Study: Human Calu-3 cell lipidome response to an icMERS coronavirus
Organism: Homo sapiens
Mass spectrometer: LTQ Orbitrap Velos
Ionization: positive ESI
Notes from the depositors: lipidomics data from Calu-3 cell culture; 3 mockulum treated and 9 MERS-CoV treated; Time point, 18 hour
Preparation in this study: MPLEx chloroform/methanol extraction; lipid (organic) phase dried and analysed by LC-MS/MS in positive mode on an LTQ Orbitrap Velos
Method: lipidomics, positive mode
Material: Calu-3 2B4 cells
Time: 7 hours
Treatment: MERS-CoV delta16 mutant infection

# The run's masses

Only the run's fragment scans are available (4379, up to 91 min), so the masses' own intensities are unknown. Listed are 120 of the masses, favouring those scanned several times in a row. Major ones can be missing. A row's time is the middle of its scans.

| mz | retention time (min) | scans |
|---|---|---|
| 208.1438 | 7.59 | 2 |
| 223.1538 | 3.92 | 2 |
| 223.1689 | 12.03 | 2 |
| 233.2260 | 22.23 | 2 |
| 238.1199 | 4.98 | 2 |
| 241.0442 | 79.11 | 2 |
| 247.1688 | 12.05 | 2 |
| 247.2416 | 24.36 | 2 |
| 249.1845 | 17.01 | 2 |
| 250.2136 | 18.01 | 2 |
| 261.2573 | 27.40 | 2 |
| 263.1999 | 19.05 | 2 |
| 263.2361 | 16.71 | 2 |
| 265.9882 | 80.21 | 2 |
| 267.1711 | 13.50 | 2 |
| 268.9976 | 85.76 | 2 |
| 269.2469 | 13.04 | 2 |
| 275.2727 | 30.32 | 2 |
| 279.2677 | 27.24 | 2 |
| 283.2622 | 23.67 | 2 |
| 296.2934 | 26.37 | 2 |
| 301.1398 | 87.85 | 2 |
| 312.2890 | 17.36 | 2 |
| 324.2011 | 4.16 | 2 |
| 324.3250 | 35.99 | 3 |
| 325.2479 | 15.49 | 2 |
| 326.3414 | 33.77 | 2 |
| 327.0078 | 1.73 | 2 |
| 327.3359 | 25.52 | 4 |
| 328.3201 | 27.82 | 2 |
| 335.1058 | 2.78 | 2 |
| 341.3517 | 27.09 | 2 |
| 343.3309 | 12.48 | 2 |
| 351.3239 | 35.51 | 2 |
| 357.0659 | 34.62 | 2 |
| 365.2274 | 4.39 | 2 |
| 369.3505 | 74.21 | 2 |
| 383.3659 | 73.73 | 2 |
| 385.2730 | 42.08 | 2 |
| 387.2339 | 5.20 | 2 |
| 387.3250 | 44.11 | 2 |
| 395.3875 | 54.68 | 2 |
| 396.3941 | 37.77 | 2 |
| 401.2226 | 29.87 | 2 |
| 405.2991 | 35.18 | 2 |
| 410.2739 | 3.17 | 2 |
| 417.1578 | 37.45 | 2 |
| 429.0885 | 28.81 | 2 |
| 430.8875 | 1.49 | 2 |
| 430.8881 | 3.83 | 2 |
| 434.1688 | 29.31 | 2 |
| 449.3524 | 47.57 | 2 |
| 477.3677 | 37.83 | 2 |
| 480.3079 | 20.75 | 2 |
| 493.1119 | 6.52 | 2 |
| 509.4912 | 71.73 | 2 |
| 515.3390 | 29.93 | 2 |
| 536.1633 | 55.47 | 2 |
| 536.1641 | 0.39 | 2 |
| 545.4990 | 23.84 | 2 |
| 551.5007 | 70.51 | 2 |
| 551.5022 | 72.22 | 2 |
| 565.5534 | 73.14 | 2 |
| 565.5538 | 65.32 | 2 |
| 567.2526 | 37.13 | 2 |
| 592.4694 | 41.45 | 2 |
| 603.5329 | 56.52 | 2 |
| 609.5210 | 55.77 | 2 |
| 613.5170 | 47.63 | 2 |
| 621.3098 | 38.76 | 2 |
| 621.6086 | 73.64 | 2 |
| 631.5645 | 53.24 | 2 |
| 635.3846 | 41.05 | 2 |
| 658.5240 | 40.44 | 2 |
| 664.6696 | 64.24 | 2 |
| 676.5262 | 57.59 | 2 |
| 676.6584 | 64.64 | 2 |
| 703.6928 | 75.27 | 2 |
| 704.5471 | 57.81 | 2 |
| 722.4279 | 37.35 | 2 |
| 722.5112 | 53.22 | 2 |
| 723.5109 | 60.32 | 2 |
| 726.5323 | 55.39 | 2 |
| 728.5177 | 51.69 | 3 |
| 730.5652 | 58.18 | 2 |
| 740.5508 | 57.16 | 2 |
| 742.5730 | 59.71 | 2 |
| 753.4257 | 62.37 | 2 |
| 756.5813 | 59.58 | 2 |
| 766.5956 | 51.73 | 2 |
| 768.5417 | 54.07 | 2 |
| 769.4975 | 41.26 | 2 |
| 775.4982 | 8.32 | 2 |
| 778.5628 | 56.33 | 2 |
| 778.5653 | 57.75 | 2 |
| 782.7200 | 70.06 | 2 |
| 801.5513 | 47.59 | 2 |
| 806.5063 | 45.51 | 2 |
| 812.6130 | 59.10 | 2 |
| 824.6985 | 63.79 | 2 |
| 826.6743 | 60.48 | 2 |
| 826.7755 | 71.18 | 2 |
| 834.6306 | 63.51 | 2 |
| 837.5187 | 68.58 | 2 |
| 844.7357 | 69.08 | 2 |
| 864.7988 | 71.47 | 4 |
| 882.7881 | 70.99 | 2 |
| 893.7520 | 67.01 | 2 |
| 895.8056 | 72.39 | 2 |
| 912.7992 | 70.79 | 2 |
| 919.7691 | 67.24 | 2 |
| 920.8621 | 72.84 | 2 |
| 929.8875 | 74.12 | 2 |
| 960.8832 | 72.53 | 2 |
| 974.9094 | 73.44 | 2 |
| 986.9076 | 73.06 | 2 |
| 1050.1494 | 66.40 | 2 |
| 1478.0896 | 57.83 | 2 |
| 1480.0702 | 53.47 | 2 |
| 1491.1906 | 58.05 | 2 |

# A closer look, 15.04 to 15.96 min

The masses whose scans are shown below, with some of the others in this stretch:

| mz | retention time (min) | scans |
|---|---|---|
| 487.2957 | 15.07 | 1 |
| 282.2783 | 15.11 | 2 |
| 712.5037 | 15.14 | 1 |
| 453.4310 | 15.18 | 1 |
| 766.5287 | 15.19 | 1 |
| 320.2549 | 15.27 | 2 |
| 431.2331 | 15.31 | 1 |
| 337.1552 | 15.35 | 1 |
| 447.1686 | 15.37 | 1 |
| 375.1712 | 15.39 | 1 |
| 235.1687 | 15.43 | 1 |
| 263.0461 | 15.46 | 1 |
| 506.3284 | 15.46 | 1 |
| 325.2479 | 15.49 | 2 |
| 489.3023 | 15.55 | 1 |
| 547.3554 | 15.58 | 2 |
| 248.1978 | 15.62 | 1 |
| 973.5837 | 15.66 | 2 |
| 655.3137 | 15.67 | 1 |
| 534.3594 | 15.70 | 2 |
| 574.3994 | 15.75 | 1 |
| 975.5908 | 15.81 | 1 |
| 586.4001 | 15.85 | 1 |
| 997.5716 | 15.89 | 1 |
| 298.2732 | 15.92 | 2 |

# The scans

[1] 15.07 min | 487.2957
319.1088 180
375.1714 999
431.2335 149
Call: Tentatively CC(C)(C)c1cc2c(c(C(C)(C)C)c1)OP(=O)(O)Oc1c(cc(C(C)(C)C)cc1C(C)(C)C)C2 (C29H43O4P, [M+H]+). Likely class: Organic phosphoric acids and derivatives.
Candidates for C29H43O4P [M+H]+, with the chance of each:
CC(C)(C)c1cc2c(c(C(C)(C)C)c1)OP(=O)(O)Oc1c(cc(C(C)(C)C)cc1C(C)(C)C)C2, p=0.54
CC(C)(C)c1ccc2c(C(C)(C)C)c1Cc1c(C(C)(C)C)ccc(c1C(C)(C)C)OP(=O)(O)O2, p=0.04
COP1(=O)Oc2c(cc(C(C)(C)C)cc2C(C)(C)C)-c2cc(C(C)(C)C)cc(C(C)(C)C)c2O1, p=0.04
CC(C)(C)c1cc2c(c(C(C)(C)C)c1)Cc1c(cc(C(C)(C)C)cc1C(C)(C)C)OP(=O)(O)O2, p=0.04
not listed, p=0.34

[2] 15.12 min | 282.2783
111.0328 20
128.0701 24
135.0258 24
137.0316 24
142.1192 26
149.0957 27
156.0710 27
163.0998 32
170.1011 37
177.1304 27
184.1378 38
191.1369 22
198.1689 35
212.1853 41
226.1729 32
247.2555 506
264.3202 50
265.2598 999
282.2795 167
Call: Best ion formula, uncertain: C18H36NO+. Much of the strong signal is not assigned to this ion.

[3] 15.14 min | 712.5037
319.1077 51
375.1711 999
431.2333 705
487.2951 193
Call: Formula candidates: C43H71NO5P+ 0.26.

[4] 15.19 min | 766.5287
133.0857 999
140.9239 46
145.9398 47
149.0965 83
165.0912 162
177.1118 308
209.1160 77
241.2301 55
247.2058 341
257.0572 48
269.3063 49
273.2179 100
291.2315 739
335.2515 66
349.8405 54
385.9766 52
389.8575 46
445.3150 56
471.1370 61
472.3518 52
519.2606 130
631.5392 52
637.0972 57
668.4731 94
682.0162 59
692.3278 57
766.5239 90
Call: Tentatively CCCCCCCCCc1ccc(OCCOCCOCCOCCOCCOCCOCCOCCOCCOCCOCCOCCO)cc1 or a related isomer (C39H72O13, [M+NH4]+). Likely class: Phenol ethers.
Candidates for C39H72O13 [M+NH4]+, with the chance of each:
CCCCCCCCCc1ccc(OCCOCCOCCOCCOCCOCCOCCOCCOCCOCCOCCOCCO)cc1, p=0.36
CCC(C)CCC(CC)c1ccc(OCCOCCOCCOCCOCCOCCOCCOCCOCCOCCOCCOCCO)cc1, p=0.04
CCCCCCC(C)(C)c1ccc(OCCOCCOCCOCCOCCOCCOCCOCCOCCOCCOCCOCCO)cc1, p=0.03
not listed, p=0.57

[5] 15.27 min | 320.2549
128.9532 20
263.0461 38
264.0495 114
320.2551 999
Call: The ion is C18H35NNaO2+. This ion alone may not settle the call.

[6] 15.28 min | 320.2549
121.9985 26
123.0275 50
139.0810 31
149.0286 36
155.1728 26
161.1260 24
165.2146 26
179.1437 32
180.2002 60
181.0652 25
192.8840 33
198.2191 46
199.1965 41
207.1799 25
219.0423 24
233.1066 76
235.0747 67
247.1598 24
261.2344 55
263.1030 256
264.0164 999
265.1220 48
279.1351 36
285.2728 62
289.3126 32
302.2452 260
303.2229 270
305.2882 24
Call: Best ion formula, uncertain: C18H35NNaO2+. This ion alone may not settle the call.

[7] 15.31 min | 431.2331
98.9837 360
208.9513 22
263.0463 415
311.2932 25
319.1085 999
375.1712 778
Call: Formula candidates: C25H36O4P+ 0.49. Precursor loses C4H8 to 375.1712.

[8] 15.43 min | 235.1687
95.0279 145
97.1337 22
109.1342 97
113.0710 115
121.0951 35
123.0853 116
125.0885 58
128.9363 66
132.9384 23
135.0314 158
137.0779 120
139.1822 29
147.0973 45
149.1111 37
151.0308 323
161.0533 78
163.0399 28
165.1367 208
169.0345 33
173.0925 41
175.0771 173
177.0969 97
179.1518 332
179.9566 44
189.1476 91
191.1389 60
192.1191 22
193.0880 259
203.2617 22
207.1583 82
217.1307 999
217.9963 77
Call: Best ion formula, uncertain: C15H23O2+. This scan alone may not settle the call. Much of the strong signal is not assigned to this ion.

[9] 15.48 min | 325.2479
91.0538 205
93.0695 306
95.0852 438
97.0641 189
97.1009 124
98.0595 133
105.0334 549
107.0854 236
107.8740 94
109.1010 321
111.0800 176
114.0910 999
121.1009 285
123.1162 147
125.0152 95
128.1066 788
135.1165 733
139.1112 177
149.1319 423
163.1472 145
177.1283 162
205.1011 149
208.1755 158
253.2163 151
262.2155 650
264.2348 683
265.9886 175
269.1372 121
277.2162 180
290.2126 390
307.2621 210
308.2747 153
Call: Best ion formula, uncertain: C18H33N2O3+. This scan alone may not settle the call.

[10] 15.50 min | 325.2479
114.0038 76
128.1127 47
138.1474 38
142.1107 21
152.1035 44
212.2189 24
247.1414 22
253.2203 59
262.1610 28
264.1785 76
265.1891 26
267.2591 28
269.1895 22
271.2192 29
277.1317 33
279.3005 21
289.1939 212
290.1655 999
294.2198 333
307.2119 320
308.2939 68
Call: Best ion formula, uncertain: C18H33N2O3+. This scan alone may not settle the call. Much of the strong signal is not assigned to this ion.

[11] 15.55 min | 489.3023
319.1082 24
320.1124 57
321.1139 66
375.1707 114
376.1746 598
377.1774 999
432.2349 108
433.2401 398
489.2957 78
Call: Best ion formula, uncertain: C29H44O4P+. What was isolated is the M+2 isotope of that ion.

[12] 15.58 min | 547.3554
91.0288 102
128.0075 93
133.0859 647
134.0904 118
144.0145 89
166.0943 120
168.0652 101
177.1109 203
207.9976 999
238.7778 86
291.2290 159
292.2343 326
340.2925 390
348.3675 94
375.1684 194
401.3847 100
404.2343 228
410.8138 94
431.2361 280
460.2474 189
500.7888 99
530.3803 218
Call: By mass alone: 168.0652 C8H10NO3+, 133.0859 C6H13O3+, 91.0288 C5H3N2+. Possible markers: 133.0859 (polyethylene glycol unit).

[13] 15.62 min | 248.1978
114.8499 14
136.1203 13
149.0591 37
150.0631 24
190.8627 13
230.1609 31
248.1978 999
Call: Best ion formula, uncertain: C14H27NNaO+. This ion alone may not settle the call.

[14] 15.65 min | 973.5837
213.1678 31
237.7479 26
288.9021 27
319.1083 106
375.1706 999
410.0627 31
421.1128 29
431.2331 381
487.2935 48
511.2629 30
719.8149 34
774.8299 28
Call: Best ion formula, uncertain: C58H87O8P2+.

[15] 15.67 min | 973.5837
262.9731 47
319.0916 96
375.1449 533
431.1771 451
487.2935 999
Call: Best ion formula, uncertain: C58H87O8P2+. This scan alone may not settle the call.

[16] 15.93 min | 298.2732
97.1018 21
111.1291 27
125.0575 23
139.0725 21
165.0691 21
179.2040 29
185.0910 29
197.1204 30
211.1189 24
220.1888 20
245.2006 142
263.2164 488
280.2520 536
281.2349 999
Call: The ion is C18H36NO2+. This scan alone may not settle the call. Much of the strong signal is not assigned to this ion.

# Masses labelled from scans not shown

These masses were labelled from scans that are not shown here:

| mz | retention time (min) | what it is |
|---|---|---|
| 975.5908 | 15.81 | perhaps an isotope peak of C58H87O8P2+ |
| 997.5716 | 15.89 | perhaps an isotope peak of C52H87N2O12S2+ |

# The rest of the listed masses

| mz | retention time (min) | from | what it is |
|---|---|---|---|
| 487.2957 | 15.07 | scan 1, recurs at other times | tentatively CC(C)(C)c1cc2c(c(C(C)(C)C)c1)OP(=O)(O)Oc1c(cc(C(C)(C)C)cc1C(C)(C)C)C2, C29H43O4P [M+H]+, usually a lab contaminant (perhaps background, or a peak's tail) |
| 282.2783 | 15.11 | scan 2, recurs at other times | tentatively C18H36NO+ (the spectrum may be mixed) (perhaps background, or a peak's tail) |
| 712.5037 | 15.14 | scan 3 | unlabelled |
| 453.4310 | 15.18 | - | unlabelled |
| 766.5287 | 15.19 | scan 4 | tentatively CCCCCCCCCc1ccc(OCCOCCOCCOCCOCCOCCOCCOCCOCCOCCOCCOCCO)cc1 or an isomer, C39H72O13 [M+NH4]+, usually a lab contaminant |
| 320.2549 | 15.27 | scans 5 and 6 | probably C18H35NNaO2+ |
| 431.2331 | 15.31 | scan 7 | unlabelled |
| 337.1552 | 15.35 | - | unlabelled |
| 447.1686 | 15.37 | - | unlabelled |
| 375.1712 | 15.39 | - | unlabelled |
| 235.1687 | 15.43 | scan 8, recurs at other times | tentatively C15H23O2+ (the spectrum may be mixed) (perhaps background, or a peak's tail) |
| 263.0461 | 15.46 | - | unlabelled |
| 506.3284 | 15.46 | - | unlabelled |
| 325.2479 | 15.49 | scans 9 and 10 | tentatively C18H33N2O3+ |
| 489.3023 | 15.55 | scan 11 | perhaps an isotope peak of C29H44O4P+ |
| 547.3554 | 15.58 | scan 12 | unlabelled |
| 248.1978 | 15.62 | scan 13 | tentatively C14H27NNaO+ |
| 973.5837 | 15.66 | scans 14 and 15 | tentatively C58H87O8P2+ |
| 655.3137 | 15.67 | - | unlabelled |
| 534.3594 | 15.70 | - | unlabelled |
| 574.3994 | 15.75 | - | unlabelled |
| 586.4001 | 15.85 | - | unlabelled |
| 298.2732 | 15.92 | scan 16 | probably C18H36NO2+ (the spectrum may be mixed) |